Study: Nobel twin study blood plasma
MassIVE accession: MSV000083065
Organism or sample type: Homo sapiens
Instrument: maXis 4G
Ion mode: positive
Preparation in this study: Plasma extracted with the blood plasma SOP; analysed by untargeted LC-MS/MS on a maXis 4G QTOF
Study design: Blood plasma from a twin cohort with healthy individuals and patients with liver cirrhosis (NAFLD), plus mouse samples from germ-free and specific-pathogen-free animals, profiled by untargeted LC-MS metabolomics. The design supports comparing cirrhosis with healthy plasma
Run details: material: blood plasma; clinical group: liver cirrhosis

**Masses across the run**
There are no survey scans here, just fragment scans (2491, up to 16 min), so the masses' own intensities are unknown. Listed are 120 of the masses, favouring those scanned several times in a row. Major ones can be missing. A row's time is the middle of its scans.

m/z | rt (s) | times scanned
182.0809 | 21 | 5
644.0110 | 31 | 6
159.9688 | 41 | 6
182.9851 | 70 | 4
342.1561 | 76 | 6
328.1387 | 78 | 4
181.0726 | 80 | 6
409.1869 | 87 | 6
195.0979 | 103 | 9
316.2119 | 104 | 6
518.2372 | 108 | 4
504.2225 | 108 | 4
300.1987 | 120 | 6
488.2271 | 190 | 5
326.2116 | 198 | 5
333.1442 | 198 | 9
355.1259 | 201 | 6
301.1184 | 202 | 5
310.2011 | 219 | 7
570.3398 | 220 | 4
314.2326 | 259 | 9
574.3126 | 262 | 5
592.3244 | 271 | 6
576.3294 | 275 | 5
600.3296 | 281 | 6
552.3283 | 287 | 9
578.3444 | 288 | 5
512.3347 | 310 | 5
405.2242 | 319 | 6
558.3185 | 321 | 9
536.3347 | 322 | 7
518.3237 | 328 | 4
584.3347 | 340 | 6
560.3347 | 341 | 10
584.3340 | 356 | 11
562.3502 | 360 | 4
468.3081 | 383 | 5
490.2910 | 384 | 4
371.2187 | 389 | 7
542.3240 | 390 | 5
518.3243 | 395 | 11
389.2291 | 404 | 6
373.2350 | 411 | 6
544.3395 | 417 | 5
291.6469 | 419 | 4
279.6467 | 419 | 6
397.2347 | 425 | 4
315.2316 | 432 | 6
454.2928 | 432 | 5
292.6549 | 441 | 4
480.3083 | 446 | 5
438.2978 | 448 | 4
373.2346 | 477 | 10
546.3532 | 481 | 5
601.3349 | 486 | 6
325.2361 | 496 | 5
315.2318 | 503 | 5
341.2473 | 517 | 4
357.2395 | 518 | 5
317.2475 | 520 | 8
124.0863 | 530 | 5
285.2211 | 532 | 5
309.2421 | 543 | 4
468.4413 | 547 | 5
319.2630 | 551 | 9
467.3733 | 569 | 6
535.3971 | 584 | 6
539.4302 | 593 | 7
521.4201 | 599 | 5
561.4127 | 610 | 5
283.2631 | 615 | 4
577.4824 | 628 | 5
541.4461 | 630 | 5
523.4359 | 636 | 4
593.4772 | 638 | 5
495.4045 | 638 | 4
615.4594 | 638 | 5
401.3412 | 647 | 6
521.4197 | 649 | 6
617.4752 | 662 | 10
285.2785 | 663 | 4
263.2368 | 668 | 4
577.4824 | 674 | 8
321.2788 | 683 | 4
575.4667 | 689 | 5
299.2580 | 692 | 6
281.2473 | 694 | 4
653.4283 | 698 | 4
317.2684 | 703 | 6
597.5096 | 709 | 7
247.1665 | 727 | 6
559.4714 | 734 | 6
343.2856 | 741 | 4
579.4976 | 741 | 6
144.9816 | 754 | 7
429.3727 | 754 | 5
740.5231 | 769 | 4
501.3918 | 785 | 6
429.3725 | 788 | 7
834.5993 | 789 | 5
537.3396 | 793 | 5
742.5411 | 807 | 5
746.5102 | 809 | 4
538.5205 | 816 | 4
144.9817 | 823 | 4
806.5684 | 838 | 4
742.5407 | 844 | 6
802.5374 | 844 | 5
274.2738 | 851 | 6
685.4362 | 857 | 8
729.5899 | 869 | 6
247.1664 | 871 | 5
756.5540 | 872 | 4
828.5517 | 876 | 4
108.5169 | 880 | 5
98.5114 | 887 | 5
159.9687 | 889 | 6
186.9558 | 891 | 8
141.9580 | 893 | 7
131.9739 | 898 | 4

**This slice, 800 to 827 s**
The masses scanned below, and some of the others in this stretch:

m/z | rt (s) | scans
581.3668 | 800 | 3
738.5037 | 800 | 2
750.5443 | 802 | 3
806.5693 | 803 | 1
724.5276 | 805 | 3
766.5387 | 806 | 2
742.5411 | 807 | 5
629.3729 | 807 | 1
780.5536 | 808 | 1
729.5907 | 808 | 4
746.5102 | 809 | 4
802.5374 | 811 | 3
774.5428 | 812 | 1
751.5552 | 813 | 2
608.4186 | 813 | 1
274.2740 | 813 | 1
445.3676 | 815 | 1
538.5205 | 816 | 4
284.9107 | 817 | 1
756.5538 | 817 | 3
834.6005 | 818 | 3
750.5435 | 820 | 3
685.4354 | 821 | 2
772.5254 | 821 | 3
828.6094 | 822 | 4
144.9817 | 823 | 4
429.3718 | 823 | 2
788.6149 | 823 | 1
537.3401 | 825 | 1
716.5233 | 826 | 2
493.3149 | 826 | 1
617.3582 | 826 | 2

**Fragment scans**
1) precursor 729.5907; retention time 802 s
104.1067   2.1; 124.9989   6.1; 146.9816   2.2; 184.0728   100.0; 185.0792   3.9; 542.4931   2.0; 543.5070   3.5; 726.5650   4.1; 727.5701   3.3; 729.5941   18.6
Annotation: [M+H]+ of SM 36:2;O2, C41H81N2O6P.
Peak formulas, by exact mass:
  729.5941 precursor
  184.0728 C5H15NO4P+
  124.9989 C2H6O4P+

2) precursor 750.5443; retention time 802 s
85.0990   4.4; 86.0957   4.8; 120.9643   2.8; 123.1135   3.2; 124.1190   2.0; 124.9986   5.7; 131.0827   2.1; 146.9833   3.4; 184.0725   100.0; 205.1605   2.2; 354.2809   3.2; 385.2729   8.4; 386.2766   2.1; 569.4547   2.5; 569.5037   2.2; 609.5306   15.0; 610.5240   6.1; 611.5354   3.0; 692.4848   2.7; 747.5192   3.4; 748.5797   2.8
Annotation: Composition C43H77NO7P+; not identified further. Class: Glycerophospholipids.
Peak formulas, by exact mass:
  385.2729 C25H37O3+
  184.0725 C5H15NO4P+
  124.9986 C2H6O4P+
  86.0957 C5H12N+

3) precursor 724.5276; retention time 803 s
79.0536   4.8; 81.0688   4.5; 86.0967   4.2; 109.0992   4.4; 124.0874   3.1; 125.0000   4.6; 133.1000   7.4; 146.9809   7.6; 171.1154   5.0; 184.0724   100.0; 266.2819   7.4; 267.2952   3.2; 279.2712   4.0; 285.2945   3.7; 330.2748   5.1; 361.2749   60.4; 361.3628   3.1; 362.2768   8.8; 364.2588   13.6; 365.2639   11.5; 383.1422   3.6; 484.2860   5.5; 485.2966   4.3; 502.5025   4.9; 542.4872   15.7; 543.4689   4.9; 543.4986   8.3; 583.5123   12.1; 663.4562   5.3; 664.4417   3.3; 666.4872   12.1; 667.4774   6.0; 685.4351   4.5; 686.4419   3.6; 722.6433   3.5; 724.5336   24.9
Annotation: Composition C41H75NO7P+; not identified further. Class: Glycerophospholipids.
Peak formulas, by exact mass:
  724.5336 precursor
  364.2588 C18H39NO4P+
  361.2749 C26H35N+•
  184.0724 C5H15NO4P+
  171.1154 C13H15+
  133.1000 C10H13+
  125.0000 C2H6O4P+
  86.0967 C5H12N+
  81.0688 C6H9+
  79.0536 C6H7+

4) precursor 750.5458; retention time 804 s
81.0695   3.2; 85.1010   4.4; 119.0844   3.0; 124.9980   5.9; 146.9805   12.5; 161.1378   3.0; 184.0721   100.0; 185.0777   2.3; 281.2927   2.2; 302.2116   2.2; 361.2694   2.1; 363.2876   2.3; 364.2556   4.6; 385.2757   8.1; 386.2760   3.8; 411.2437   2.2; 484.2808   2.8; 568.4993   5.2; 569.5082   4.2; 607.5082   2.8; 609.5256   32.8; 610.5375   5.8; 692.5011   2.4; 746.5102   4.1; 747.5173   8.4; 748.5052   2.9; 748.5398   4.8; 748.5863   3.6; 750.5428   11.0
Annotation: Composition C43H77NO7P+; not identified further.
Peak formulas, by exact mass:
  750.5428 precursor
  569.5082 C42H65+
  184.0721 C5H15NO4P+
  85.1010 C6H13+

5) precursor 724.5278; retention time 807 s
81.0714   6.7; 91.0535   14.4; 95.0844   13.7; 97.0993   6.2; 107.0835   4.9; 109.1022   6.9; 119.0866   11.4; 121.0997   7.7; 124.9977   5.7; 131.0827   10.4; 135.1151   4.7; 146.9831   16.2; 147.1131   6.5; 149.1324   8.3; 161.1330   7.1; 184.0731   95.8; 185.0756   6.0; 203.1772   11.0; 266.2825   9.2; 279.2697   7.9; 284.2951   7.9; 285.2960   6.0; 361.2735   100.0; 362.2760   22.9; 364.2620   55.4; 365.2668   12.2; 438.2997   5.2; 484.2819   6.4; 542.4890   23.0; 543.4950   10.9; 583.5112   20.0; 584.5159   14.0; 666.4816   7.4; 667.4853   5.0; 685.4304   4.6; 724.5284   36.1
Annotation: Composition C41H75NO7P+; not identified further. Class: Glycerophospholipids.
Peak formulas, by exact mass:
  724.5284 precursor
  666.4816 C38H69NO6P+ (loss of C3H6O)
  584.5159 C35H71NO3P+
  484.2819 C25H43NO6P+
  364.2620 C25H34NO+
  361.2735 C23H37O3+
  266.2825 C18H36N+
  184.0731 C5H15NO4P+
  149.1324 C11H17+
  146.9831 C4H4O4P+
  95.0844 C7H11+
  91.0535 C7H7+

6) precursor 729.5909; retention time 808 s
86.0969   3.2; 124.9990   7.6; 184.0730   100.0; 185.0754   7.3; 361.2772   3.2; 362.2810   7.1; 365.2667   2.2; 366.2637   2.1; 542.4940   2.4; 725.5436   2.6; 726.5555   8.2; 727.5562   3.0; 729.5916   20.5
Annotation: Level 3: SM 36:2;O2 | C41H81N2O6P | [M+H]+. Only the total of carbons and double bonds is known.
Peak formulas, by exact mass:
  729.5916 precursor
  362.2810 C19H41NO3P+
  184.0730 C5H15NO4P+
  124.9990 C2H6O4P+

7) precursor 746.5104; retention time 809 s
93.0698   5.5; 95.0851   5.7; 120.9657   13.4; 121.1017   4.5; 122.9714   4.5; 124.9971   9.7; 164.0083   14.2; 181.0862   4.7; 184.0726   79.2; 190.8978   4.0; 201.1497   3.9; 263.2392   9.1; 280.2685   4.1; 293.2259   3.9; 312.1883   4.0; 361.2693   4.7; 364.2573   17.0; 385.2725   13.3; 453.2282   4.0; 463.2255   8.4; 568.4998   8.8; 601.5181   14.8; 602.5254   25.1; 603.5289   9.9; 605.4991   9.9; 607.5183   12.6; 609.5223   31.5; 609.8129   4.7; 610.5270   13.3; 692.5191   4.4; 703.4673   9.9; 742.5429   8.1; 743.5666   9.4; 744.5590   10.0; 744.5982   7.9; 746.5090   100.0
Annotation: Composition C41H74NNaO7P+; not identified further. Class: Glycerophospholipids. This ion alone may not settle the call.
Peak formulas, by exact mass:
  746.5090 precursor
  703.4673 C39H69NaO7P+ (loss of C2H5N)
  601.5181 C39H69O4+
  385.2725 C25H37O3+
  361.2693 C21H38NaO3+
  293.2259 C22H29+
  181.0862 C10H13O3+
  164.0083 C2H8NNaO4P+
  121.1017 C9H13+
  95.0851 C7H11+
  93.0698 C7H9+

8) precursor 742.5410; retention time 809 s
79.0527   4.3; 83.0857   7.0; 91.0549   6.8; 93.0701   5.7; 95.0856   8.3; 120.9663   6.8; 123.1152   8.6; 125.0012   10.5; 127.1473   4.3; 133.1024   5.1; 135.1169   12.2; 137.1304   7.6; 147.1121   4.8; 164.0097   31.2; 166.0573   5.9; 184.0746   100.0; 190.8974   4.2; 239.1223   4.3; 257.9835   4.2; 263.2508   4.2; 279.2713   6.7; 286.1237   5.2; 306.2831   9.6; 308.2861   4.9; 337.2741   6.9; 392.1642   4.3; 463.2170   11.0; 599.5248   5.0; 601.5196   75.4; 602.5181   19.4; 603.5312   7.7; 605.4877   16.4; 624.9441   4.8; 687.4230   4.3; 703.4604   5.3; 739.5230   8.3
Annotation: Composition C41H77NO8P+; not identified further.
Peak formulas, by exact mass:
  605.4877 C34H70O6P+
  603.5312 C39H71O4+
  164.0097 C4H7NO4P+
  135.1169 C10H15+
  127.1473 C9H19+
  95.0856 C7H11+
  93.0701 C7H9+
  83.0857 C6H11+

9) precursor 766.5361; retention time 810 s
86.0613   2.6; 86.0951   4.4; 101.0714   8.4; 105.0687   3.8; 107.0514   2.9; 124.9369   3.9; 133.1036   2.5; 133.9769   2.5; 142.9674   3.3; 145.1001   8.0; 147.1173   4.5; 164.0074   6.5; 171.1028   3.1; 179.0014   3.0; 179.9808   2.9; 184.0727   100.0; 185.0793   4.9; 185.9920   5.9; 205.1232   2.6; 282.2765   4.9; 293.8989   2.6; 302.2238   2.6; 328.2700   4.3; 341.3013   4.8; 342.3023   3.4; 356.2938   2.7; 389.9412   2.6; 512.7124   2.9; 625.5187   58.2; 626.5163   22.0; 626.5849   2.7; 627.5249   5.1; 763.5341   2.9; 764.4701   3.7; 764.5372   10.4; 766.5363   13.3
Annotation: Composition C43H77NO8P+; not identified further. Class: Glycerophospholipids.
Peak formulas, by exact mass:
  766.5363 precursor
  625.5187 C41H69O4+
  185.0793 C9H13O4+
  184.0727 C5H15NO4P+
  147.1173 C11H15+
  145.1001 C11H13+

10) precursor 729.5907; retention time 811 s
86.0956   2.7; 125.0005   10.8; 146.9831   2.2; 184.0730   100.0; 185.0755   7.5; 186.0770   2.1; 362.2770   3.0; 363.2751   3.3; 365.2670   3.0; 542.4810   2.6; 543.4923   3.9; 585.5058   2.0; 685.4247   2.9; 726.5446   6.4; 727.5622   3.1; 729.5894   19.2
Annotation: [M+H]+ of SM 36:2;O2, C41H81N2O6P.
Peak formulas, by exact mass:
  729.5894 precursor
  184.0730 C5H15NO4P+

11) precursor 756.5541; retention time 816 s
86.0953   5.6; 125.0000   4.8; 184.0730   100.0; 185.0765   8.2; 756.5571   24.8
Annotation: Lipid: PC 34:3 (C42H78NO8P, [M+H]+).
Peak formulas, by exact mass:
  756.5571 precursor
  184.0730 C5H15NO4P+
  125.0000 C2H6O4P+
  86.0953 C5H12N+

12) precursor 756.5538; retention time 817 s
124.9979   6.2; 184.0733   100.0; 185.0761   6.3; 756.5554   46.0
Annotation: phosphatidylcholine; PC 34:3; C42H78NO8P; [M+H]+.
Peak formulas, by exact mass:
  756.5554 precursor
  184.0733 C5H15NO4P+

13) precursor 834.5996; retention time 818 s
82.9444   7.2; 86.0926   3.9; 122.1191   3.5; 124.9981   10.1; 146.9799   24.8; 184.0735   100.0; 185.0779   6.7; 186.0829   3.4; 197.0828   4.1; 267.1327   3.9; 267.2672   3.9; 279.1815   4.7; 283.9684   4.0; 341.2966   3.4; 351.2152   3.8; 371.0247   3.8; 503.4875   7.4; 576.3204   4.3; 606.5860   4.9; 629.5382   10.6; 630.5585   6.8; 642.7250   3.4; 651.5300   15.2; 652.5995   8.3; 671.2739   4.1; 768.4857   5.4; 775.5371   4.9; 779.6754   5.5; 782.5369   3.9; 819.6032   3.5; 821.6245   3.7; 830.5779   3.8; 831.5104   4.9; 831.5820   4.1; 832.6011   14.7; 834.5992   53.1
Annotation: [M+H]+ of PC 40:6, C48H84NO8P.
Peak formulas, by exact mass:
  834.5992 precursor
  652.5995 C44H78NO2+
  184.0735 C5H15NO4P+

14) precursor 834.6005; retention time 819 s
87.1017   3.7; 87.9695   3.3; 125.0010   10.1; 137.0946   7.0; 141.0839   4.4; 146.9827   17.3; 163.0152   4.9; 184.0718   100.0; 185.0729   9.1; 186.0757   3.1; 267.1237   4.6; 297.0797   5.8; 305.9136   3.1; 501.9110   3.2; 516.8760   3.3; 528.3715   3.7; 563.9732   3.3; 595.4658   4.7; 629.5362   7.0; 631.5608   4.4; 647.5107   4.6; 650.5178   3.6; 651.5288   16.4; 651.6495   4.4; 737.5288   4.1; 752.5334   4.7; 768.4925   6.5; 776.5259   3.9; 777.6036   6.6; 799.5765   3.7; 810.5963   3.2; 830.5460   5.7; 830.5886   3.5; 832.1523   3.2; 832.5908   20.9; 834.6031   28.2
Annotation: Likely formula C48H84NO8P ([M+H]+, ion C48H85NO8P+).
Peak formulas, by exact mass:
  834.6031 precursor
  752.5334 C46H75NO5P+
  651.5288 C36H76O7P+
  595.4658 C32H68O7P+
  184.0718 C5H15NO4P+
  163.0152 C5H8O4P+
  146.9827 C4H4O4P+
  137.0946 C9H13O+

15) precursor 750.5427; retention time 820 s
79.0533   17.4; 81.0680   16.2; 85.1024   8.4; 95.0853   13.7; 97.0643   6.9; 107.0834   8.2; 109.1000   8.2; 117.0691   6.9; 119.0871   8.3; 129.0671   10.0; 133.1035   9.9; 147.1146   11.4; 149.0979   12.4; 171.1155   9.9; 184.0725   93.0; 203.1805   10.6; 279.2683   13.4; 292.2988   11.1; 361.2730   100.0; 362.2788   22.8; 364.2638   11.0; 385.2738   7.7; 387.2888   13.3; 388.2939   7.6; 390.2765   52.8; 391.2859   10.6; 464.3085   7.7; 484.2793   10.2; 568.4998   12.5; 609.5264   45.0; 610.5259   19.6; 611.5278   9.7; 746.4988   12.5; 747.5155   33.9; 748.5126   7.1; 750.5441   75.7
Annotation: Composition C43H77NO7P+; not identified further. Class: Glycerophospholipids.
Peak formulas, by exact mass:
  750.5441 precursor
  484.2793 C25H43NO6P+
  391.2859 C27H37NO+•
  387.2888 C25H39O3+
  385.2738 C25H37O3+
  361.2730 C23H37O3+
  292.2988 C20H38N+
  279.2683 C19H35O+
  184.0725 C5H15NO4P+
  171.1155 C13H15+
  117.0691 C9H9+
  109.1000 C8H13+
  97.0643 C6H9O+
  95.0853 C7H11+
  79.0533 C6H7+

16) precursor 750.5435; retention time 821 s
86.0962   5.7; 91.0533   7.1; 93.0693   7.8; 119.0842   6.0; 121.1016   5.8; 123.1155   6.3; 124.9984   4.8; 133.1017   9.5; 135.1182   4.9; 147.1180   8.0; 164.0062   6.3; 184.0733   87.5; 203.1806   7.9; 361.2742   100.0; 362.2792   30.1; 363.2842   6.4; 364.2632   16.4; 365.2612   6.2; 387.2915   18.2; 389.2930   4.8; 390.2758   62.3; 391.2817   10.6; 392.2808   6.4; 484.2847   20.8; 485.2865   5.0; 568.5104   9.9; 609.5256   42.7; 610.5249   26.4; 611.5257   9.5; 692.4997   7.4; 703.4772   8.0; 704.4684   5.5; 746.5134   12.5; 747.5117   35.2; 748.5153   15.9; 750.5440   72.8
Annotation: Composition C43H77NO7P+; not identified further. Class: Glycerophospholipids.
Peak formulas, by exact mass:
  750.5440 precursor
  692.4997 C40H71NO6P+ (loss of C3H6O)
  390.2758 C20H41NO4P+
  387.2915 C28H37N+•
  364.2632 C25H34NO+
  361.2742 C26H35N+•
  184.0733 C5H15NO4P+
  123.1155 C9H15+
  121.1016 C9H13+
  119.0842 C9H11+
  93.0693 C7H9+
  91.0533 C7H7+
  86.0962 C5H12N+

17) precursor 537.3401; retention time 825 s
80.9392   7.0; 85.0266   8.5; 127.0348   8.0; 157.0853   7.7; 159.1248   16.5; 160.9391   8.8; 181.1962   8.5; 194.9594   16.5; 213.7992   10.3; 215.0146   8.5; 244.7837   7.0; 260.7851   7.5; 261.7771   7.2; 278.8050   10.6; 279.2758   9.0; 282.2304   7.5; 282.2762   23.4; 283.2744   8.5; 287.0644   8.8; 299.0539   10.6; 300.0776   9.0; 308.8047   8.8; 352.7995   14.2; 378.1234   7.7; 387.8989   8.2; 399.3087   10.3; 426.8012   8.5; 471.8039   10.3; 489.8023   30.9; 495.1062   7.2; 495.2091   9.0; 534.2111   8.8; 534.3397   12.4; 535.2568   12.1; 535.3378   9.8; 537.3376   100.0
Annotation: Fragments with one fitting formula: 157.0853 C8H13O3+.

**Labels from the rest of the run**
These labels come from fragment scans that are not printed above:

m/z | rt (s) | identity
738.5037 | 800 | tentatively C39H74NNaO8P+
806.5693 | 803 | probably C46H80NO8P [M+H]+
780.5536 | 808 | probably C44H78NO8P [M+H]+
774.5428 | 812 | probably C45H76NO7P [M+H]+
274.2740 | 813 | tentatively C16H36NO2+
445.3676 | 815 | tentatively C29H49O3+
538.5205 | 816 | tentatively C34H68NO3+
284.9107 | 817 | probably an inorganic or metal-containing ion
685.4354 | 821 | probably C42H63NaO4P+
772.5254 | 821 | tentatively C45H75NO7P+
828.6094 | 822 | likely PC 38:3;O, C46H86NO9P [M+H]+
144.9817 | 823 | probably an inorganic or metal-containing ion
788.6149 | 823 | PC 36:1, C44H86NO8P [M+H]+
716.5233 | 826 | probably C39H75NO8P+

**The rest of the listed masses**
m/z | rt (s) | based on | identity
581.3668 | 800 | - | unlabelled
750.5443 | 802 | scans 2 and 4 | C43H77NO7P+
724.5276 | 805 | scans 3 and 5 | C41H75NO7P+
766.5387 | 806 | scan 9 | C43H77NO8P+
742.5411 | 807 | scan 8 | C41H77NO8P+
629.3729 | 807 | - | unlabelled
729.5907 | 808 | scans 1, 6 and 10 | SM 36:2;O2, C41H81N2O6P [M+H]+
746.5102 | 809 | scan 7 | probably C41H74NNaO7P+
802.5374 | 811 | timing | probably [M+Na]+ of the molecule that gives 780.5536 (C44H78NO8P)
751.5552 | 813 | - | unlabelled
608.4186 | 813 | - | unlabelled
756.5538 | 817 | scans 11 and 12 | PC 34:3, C42H78NO8P [M+H]+
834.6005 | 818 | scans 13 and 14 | PC 40:6, C48H84NO8P [M+H]+
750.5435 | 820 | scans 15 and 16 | C43H77NO7P+
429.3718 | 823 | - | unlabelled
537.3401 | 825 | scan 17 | unlabelled
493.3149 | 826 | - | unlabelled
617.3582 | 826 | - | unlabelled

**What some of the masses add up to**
- At 808 s, 2 masses probably come from one molecule, C44H78NO8P: 780.5536 [M+H]+ and 802.5374 [M+Na]+.